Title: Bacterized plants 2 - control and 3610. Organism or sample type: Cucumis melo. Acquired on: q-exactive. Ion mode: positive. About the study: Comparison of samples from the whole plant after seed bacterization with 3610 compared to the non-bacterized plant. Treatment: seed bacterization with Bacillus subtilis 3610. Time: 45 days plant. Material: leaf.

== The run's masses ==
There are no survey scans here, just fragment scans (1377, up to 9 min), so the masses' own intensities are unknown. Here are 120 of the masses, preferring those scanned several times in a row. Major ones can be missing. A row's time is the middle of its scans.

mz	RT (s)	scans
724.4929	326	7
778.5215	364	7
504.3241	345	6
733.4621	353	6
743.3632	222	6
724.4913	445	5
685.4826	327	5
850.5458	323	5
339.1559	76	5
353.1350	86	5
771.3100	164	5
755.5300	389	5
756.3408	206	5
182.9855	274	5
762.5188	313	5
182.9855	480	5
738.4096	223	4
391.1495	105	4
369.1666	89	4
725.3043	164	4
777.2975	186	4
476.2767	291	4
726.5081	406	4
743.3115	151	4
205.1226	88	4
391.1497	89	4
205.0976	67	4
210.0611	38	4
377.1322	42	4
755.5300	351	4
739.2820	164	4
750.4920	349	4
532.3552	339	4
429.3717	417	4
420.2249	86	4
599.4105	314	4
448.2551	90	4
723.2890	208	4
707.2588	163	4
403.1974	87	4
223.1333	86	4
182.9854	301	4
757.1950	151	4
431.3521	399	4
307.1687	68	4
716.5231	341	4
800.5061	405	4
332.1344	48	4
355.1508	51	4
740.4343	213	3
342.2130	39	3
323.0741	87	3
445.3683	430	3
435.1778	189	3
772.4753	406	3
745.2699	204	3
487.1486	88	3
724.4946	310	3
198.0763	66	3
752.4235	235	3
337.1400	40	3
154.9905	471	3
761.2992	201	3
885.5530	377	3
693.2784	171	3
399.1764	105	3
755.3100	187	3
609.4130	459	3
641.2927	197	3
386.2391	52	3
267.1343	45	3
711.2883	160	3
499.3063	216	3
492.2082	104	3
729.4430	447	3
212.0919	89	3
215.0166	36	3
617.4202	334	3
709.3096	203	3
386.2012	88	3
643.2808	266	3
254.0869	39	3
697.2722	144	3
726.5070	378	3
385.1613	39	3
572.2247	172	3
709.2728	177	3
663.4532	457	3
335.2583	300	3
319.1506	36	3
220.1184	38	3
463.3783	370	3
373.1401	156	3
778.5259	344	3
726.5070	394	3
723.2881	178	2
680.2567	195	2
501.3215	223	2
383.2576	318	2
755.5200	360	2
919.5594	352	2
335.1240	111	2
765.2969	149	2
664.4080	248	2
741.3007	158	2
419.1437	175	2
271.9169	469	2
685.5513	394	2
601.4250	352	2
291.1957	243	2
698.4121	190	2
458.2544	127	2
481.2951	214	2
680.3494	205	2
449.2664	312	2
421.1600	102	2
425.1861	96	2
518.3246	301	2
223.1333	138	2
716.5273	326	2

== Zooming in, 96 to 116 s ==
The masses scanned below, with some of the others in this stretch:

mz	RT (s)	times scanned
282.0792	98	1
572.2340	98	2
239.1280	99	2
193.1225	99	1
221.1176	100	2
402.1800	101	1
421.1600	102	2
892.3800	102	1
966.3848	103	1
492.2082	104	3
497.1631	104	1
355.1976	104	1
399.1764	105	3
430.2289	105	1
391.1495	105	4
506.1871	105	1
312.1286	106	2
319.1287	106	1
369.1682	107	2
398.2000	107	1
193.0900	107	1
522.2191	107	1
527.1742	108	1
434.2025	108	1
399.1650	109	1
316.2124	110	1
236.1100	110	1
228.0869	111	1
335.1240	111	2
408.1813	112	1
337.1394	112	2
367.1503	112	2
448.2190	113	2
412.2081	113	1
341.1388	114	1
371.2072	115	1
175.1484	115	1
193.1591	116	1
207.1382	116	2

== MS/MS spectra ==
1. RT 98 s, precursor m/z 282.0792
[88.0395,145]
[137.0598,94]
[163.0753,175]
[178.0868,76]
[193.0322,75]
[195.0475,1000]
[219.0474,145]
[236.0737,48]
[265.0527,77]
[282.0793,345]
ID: Tentative composition C13H16NO4S+.
Annotated peaks: 88.0395 = C3H6NO2+; 137.0598 = C8H9O2+; 163.0753 = C10H11O2+; 178.0868 = C10H12NO2+; 193.0322 = C10H9O2S+ (loss of C3H7NO2); 195.0475 = C10H11O2S+ (loss of C3H5NO2); 219.0474 = C12H11O2S+ (loss of CH5NO2); 236.0737 = C12H14NO2S+ (loss of CH2O2); 265.0527 = C13H13O4S+ (loss of NH3); 282.0793 = precursor

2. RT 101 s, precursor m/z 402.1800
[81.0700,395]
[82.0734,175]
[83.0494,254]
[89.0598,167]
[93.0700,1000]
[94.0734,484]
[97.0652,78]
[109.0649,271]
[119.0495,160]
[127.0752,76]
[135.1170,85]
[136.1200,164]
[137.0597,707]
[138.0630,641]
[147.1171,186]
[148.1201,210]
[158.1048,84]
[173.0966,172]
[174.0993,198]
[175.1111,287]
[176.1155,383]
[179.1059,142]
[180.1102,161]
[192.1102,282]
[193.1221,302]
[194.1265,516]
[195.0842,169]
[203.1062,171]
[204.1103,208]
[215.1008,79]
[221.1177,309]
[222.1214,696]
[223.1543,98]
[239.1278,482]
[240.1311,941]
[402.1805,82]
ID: Small ions: 147.1171 C11H15+, 135.1170 C10H15+, 127.0752 C7H11O2+, 109.0649 C7H9O+, 97.0652 C6H9O+, 93.0700 C7H9+, 89.0598 C4H9O2+, 83.0494 C5H7O+, 81.0700 C6H9+. Possible markers: 89.0598 (polyethylene glycol unit). Formula: undetermined. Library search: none.

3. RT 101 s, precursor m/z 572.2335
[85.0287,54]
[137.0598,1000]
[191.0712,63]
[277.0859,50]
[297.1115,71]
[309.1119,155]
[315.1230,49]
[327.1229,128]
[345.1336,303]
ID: Ion C26H38NO13+, likely [M+NH4]+ of C26H34O13; structure open.
Annotated peaks: 85.0287 = C4H5O2+; 137.0598 = C8H9O2+; 191.0712 = C11H11O3+; 277.0859 = C18H13O3+; 297.1115 = C18H17O4+; 309.1119 = C19H17O4+; 315.1230 = C18H19O5+; 345.1336 = C19H21O6+
Ranked candidates for C26H34O13 [M+NH4]+: COc1cc(C2OCC(O)(Cc3ccc(OC4OC(CO)C(O)C(O)C4O)c(OC)c3)C2(O)CO)ccc1O, p=0.06; COc1cc(CC2(O)COC(c3ccc(OC4OC(CO)C(O)C(O)C4O)c(OC)c3)C2(O)CO)ccc1O, p=0.04; not listed, p=0.90

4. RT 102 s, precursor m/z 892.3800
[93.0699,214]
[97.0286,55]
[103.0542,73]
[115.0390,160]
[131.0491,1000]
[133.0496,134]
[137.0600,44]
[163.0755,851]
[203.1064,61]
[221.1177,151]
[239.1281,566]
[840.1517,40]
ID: Small ions: 133.0496 C5H9O4+, 115.0390 C5H7O3+, 103.0542 C8H7+, 97.0286 C5H5O2+, 93.0699 C7H9+. Formula: undetermined. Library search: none.

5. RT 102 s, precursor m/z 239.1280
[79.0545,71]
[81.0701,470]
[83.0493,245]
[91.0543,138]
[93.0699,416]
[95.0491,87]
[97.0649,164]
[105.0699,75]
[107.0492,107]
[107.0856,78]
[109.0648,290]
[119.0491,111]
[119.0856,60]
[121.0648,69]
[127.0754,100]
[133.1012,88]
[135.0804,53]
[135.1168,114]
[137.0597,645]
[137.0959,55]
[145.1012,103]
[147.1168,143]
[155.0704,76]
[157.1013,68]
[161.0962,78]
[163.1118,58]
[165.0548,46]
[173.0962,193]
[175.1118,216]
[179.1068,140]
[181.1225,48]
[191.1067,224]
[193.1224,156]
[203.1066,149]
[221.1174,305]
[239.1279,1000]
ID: Ion formula C13H19O4+; adduct and structure open.
Annotated peaks: 79.0545 = C6H7+; 81.0701 = C6H9+; 83.0493 = C5H7O+; 91.0543 = C7H7+; 93.0699 = C7H9+; 95.0491 = C6H7O+; 97.0649 = C6H9O+; 105.0699 = C8H9+; 107.0492 = C7H7O+; 107.0856 = C8H11+; 109.0648 = C7H9O+; 119.0491 = C8H7O+; 119.0856 = C9H11+; 121.0648 = C8H9O+; 127.0754 = C7H11O2+; 133.1012 = C10H13+; 135.0804 = C9H11O+; 135.1168 = C10H15+; 137.0597 = C8H9O2+; 137.0959 = C9H13O+; 145.1012 = C11H13+ (loss of C2H6O4); 147.1168 = C11H15+ (loss of C2H4O4); 155.0704 = C8H11O3+ (loss of C5H8O); 157.1013 = C12H13+; 161.0962 = C11H13O+ (loss of C2H6O3); 163.1118 = C11H15O+ (loss of C2H4O3); 165.0548 = C9H9O3+ (loss of C4H10O); 173.0962 = C12H13O+; 175.1118 = C12H15O+ (loss of CH2O2 + H2O); 179.1068 = C11H15O2+ (loss of C2H4O2); 181.1225 = C11H17O2+ (loss of C2H2O2); 191.1067 = C12H15O2+ (loss of CH4O2); 193.1224 = C12H17O2+ (loss of CH2O2); 203.1066 = C13H15O2+ (loss of 2 H2O); 221.1174 = C13H17O3+ (loss of H2O); 239.1279 = precursor

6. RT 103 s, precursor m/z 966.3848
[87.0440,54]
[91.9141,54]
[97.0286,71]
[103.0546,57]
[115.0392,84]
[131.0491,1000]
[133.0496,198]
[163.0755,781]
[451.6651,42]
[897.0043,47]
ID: Tentative composition C42H64NO24+.
Annotated peaks: 87.0440 = C4H7O2+; 97.0286 = C5H5O2+; 103.0546 = C8H7+; 115.0392 = C5H7O3+; 131.0491 = C9H7O+; 133.0496 = C5H9O4+; 163.0755 = C10H11O2+

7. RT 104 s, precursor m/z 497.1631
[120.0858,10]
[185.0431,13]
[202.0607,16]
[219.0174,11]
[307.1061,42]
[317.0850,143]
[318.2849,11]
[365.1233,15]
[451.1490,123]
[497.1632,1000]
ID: Tentatively COc1cc(C=CCO)ccc1OC1OC(COC2OCC(O)(CO)C2O)C(O)C(O)C1O or a related isomer (C21H30O12, [M+Na]+). This ion alone may not settle the call.
Annotated peaks: 185.0431 = C6H10NaO5+; 202.0607 = C10H11NaO3+•; 317.0850 = C11H18NaO9+; 365.1233 = C18H21O8+; 497.1632 = precursor

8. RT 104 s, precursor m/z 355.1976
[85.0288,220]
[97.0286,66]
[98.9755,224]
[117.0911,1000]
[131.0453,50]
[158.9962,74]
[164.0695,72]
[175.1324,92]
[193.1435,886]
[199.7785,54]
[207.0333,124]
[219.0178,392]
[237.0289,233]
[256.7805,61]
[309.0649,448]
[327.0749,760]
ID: Ion C15H31O9+, likely [M+H]+ of C15H30O9; structure open.

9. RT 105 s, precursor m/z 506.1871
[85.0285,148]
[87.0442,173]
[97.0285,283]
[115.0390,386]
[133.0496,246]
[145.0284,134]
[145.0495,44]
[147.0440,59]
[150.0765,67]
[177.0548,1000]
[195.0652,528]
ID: [M+NH4]+ of C21H28O13; probably COc1cc(C=CC(=O)O)ccc1OC1OC(CO)C(O)C(O)C1OC1OCC(O)(CO)C1O or a near isomer.
Annotated peaks: 85.0285 = C4H5O2+; 87.0442 = C4H7O2+; 97.0285 = C5H5O2+; 115.0390 = C5H7O3+; 133.0496 = C5H9O4+; 145.0284 = C9H5O2+; 145.0495 = C6H9O4+; 147.0440 = C9H7O2+; 150.0765 = C5H12NO4+; 177.0548 = C10H9O3+; 195.0652 = C10H11O4+
Ranked candidates for C21H28O13 [M+NH4]+: COc1cc(C=CC(=O)O)ccc1OC1OC(CO)C(O)C(O)C1OC1OCC(O)(CO)C1O, p=0.24; not listed, p=0.76

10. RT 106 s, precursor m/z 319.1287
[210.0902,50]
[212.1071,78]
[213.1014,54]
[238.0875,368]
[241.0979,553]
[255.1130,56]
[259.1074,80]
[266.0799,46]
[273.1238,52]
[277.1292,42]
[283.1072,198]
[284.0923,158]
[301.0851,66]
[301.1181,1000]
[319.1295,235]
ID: Tentative composition C16H19N2O5+. This ion alone may not settle the call.
Annotated peaks: 212.1071 = C14H14NO+; 238.0875 = C15H12NO2+; 241.0979 = C14H13N2O2+ (loss of C2H6O3); 255.1130 = C15H15N2O2+ (loss of CH2O2 + H2O); 259.1074 = C14H15N2O3+ (loss of C2H4O2); 273.1238 = C15H17N2O3+ (loss of CH2O2); 283.1072 = C16H15N2O3+ (loss of 2 H2O); 284.0923 = C16H14NO4+ (loss of H2O + NH3); 301.1181 = C16H17N2O4+ (loss of H2O); 319.1295 = precursor

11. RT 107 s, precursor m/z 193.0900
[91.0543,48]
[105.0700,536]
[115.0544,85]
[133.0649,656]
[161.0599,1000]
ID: Formula: undetermined. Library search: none.

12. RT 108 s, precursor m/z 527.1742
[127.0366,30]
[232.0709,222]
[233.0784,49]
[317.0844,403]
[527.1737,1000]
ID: Tentatively COc1cc(C=CCO)cc(OC)c1OC1OC(CO)C(O)C(O)C1OC1OCC(O)(CO)C1O or a related isomer (C22H32O13, [M+Na]+). Likely class: Organooxygen compounds.
Annotated peaks: 127.0366 = C4H8NaO3+; 232.0709 = C11H13NaO4+•; 233.0784 = C11H14NaO4+; 317.0844 = C11H18NaO9+; 527.1737 = precursor
Ranked candidates for C22H32O13 [M+Na]+: COc1cc(C=CCO)cc(OC)c1OC1OC(CO)C(O)C(O)C1OC1OCC(O)(CO)C1O, p=0.19; Tinosinen, COc1cc(C=CCO)cc(OC)c1OC1OC(CO)C(O)C(OC2OCC(O)(CO)C2O)C1O, p=0.16; COc1cc(C=CCO)cc(OC)c1OC1OC(CO)C(O)C(OC2OCC(O)(OC)C2O)C1O, p=0.04; not listed, p=0.61

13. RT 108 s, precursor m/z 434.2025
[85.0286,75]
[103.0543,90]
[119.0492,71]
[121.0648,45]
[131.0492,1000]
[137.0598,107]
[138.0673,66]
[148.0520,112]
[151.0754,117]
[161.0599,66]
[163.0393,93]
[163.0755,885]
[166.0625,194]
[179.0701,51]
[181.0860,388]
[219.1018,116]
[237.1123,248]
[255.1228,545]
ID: Tentatively COc1cc(C=CCO)ccc1OC(CO)COC1OC(CO)C(O)C(O)C1O or a related isomer (C19H28O10, [M+NH4]+).
Annotated peaks: 85.0286 = C4H5O2+; 103.0543 = C8H7+; 119.0492 = C8H7O+; 121.0648 = C8H9O+; 131.0492 = C9H7O+; 137.0598 = C8H9O2+; 148.0520 = C9H8O2+•; 151.0754 = C9H11O2+; 161.0599 = C10H9O2+; 163.0393 = C9H7O3+; 163.0755 = C10H11O2+; 166.0625 = C9H10O3+•; 179.0701 = C10H11O3+; 181.0860 = C10H13O3+; 219.1018 = C13H15O3+; 237.1123 = C13H17O4+; 255.1228 = C13H19O5+
Ranked candidates for C19H28O10 [M+NH4]+: COc1cc(C=CCO)ccc1OC(CO)COC1OC(CO)C(O)C(O)C1O, p=0.28; COc1cc(C=CCOC(CO)COC2OC(CO)C(O)C(O)C2O)ccc1O, p=0.13; not listed, p=0.59

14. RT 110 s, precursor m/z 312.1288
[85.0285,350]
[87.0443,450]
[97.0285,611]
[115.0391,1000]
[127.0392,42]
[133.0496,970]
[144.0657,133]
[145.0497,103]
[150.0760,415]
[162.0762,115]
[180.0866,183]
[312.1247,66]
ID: Neutral losses: C5H8O4 to 180.0866, C6H10O5 to 150.0760. Small ions: 162.0762 C6H12NO4+, 150.0760 C5H12NO4+, 145.0497 C6H9O4+, 144.0657 C6H10NO3+, 133.0496 C5H9O4+, 115.0391 C5H7O3+, 97.0285 C5H5O2+, 87.0443 C4H7O2+, 85.0285 C4H5O2+. Formula: undetermined. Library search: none.

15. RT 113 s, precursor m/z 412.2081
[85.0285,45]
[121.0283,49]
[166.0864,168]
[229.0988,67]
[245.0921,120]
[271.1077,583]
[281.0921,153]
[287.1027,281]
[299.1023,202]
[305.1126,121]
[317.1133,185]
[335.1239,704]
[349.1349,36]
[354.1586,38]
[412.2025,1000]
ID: Small ions: 166.0864 C9H12NO2+, 85.0285 C4H5O2+. Formula: undetermined. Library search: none.

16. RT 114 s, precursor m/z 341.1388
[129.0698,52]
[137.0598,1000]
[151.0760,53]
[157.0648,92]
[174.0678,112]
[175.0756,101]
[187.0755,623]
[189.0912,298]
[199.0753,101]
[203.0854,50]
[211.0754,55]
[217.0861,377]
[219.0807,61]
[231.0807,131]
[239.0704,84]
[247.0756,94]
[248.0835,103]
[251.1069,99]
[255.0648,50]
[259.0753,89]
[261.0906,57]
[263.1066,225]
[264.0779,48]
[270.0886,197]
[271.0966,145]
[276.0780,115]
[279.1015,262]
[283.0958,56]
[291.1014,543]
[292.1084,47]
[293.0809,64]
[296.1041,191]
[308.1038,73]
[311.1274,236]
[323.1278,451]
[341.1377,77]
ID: Ion formula C20H21O5+; adduct and structure open.
Annotated peaks: 129.0698 = C10H9+; 137.0598 = C8H9O2+; 151.0760 = C9H11O2+; 157.0648 = C11H9O+; 174.0678 = C11H10O2+•; 175.0756 = C11H11O2+; 187.0755 = C12H11O2+; 189.0912 = C12H13O2+; 199.0753 = C13H11O2+; 203.0854 = C16H11+; 211.0754 = C14H11O2+; 217.0861 = C13H13O3+; 219.0807 = C16H11O+; 231.0807 = C17H11O+; 239.0704 = C15H11O3+; 247.0756 = C17H11O2+; 248.0835 = C17H12O2+•; 251.1069 = C17H15O2+ (loss of C3H6O3); 255.0648 = C15H11O4+ (loss of C5H10O); 259.0753 = C18H11O2+; 261.0906 = C18H13O2+; 263.1066 = C18H15O2+ (loss of C2H6O3); 270.0886 = C16H14O4+•; 271.0966 = C16H15O4+ (loss of C4H6O); 276.0780 = C18H12O3+•; 279.1015 = C18H15O3+ (loss of C2H6O2); 283.0958 = C17H15O4+ (loss of C3H6O); 291.1014 = C19H15O3+; 293.0809 = C18H13O4+; 296.1041 = C18H16O4+•; 311.1274 = C19H19O4+ (loss of CH2O); 323.1278 = C20H19O4+ (loss of H2O); 341.1377 = precursor

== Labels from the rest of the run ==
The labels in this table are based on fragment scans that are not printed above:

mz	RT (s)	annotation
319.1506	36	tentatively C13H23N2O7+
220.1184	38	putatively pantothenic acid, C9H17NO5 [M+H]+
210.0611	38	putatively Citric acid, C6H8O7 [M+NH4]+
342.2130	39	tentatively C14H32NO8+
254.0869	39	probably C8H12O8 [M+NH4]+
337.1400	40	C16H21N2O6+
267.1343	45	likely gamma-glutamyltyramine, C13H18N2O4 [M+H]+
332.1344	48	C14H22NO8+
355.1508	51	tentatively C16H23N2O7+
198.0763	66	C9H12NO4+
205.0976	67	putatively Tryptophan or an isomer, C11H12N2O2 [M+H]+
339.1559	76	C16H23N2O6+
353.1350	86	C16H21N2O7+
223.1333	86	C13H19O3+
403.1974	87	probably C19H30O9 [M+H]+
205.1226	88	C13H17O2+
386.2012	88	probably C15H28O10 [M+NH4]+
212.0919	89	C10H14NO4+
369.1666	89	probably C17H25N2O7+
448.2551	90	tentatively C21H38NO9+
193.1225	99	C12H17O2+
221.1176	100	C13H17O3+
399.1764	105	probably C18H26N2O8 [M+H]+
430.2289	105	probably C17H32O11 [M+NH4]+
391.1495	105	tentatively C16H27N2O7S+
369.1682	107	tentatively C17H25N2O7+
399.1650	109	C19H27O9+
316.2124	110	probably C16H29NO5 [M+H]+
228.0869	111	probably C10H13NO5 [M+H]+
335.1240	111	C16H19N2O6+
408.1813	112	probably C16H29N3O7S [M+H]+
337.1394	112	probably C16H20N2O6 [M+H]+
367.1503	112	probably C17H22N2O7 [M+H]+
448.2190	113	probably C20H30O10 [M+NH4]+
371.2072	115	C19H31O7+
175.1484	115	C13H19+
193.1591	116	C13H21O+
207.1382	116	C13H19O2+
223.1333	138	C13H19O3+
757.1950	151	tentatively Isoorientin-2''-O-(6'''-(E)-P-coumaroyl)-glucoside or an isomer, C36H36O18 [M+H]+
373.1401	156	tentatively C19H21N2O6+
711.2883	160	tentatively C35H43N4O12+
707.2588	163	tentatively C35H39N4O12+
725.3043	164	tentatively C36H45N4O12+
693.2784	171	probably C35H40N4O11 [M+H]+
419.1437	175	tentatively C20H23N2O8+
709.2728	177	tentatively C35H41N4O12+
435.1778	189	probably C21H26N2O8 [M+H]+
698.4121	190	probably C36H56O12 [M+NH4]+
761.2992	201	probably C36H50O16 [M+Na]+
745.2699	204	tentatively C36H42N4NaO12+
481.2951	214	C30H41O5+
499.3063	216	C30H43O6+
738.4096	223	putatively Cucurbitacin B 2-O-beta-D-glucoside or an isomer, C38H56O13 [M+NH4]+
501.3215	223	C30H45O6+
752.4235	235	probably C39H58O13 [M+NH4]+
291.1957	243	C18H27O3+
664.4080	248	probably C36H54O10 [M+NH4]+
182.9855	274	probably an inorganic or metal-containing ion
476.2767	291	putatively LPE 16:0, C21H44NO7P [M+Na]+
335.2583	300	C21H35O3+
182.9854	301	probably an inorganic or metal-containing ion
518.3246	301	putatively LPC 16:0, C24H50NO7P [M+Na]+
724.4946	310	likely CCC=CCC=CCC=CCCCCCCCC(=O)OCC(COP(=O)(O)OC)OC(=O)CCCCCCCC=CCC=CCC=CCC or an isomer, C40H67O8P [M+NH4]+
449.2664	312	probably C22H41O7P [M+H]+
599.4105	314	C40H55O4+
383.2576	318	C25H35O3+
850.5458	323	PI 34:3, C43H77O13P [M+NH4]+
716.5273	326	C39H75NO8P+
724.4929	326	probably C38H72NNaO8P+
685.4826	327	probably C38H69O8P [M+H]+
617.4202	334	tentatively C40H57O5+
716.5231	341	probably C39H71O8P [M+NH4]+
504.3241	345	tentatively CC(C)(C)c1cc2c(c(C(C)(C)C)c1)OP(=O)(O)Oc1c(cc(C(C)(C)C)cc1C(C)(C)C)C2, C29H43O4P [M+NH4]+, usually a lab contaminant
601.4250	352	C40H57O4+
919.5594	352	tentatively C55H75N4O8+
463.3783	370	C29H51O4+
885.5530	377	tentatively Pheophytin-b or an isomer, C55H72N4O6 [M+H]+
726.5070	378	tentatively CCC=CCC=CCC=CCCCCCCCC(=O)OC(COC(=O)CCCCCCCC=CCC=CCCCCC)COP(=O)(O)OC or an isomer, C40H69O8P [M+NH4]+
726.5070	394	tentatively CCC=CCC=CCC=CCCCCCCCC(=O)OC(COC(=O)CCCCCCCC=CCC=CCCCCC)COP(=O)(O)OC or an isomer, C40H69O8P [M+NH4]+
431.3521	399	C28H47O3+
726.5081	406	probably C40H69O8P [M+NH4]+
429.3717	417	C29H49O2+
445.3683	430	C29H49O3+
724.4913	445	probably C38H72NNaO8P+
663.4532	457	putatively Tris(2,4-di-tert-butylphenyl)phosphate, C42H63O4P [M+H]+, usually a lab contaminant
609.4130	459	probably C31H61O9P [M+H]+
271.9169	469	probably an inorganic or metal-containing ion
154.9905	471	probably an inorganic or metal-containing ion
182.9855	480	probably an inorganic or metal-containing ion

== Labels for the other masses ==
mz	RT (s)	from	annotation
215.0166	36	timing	probably [M+Na]+ of the molecule that gives 210.0611 (putatively Citric acid)
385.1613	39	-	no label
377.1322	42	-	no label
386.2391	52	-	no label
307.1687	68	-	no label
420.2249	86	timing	probably [M+NH4]+ of the molecule that gives 403.1974 (C19H30O9)
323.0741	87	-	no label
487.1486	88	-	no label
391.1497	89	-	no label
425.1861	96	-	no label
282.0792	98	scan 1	tentatively C13H16NO4S+
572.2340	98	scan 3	probably C26H34O13 [M+NH4]+
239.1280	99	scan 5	C13H19O4+
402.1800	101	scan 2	no label
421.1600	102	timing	probably [M+Na]+ of the molecule that gives 399.1764 (C18H26N2O8)
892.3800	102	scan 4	no label
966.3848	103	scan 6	tentatively C42H64NO24+
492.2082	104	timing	probably [M+NH4]+ of the molecule that gives 497.1631 (C21H30O12)
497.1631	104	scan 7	tentatively COc1cc(C=CCO)ccc1OC1OC(COC2OCC(O)(CO)C2O)C(O)C(O)C1O or an isomer, C21H30O12 [M+Na]+
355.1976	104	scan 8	probably C15H30O9 [M+H]+
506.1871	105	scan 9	likely COc1cc(C=CC(=O)O)ccc1OC1OC(CO)C(O)C(O)C1OC1OCC(O)(CO)C1O or an isomer, C21H28O13 [M+NH4]+
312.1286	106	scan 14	no label
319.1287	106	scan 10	tentatively C16H19N2O5+
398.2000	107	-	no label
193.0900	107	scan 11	no label
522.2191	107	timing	probably [M+NH4]+ of the molecule that gives 527.1742 (C22H32O13)
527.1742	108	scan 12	tentatively COc1cc(C=CCO)cc(OC)c1OC1OC(CO)C(O)C(O)C1OC1OCC(O)(CO)C1O or an isomer, C22H32O13 [M+Na]+
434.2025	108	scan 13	tentatively COc1cc(C=CCO)ccc1OC(CO)COC1OC(CO)C(O)C(O)C1O or an isomer, C19H28O10 [M+NH4]+
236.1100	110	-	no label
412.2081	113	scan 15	no label
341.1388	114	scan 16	C20H21O5+
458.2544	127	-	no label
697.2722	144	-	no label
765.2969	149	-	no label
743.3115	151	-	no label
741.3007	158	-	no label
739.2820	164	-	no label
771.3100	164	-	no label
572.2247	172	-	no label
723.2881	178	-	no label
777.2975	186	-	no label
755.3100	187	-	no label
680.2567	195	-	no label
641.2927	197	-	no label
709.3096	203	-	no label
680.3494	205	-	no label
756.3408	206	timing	probably [M+NH4]+ of the molecule that gives 761.2992 (C36H50O16)
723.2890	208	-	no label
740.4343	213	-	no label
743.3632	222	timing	probably [M+Na]+ of the molecule that gives 738.4096 (putatively Cucurbitacin B 2-O-beta-D-glucoside or an isomer)
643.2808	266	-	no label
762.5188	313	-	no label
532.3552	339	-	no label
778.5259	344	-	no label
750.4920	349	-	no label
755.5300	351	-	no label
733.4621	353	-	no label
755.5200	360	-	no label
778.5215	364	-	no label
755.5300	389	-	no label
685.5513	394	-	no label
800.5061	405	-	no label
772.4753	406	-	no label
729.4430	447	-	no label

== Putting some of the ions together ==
- At 38 s, 2 masses probably come from one molecule, putatively Citric acid (C6H8O7): 210.0611 [M+NH4]+ and 215.0166 [M+Na]+.
- At 87 s, 2 masses probably come from one molecule, C19H30O9: 403.1974 [M+H]+ and 420.2249 [M+NH4]+.
- At 104 s, 2 masses probably come from one molecule, tentatively COc1cc(C=CCO)ccc1OC1OC(COC2OCC(O)(CO)C2O)C(O)C(O)C1O or an isomer (C21H30O12): 497.1631 [M+Na]+ and 492.2082 [M+NH4]+.
- At 105 s, 2 masses probably come from one molecule, C18H26N2O8: 399.1764 [M+H]+ and 421.1600 [M+Na]+.
- At 108 s, 2 masses probably come from one molecule, tentatively COc1cc(C=CCO)cc(OC)c1OC1OC(CO)C(O)C(O)C1OC1OCC(O)(CO)C1O or an isomer (C22H32O13): 527.1742 [M+Na]+ and 522.2191 [M+NH4]+.
- At 201 s, 2 masses probably come from one molecule, C36H50O16: 761.2992 [M+Na]+ and 756.3408 [M+NH4]+.
- At 223 s, 2 masses probably come from one molecule, putatively Cucurbitacin B 2-O-beta-D-glucoside or an isomer (C38H56O13): 738.4096 [M+NH4]+ and 743.3632 [M+Na]+.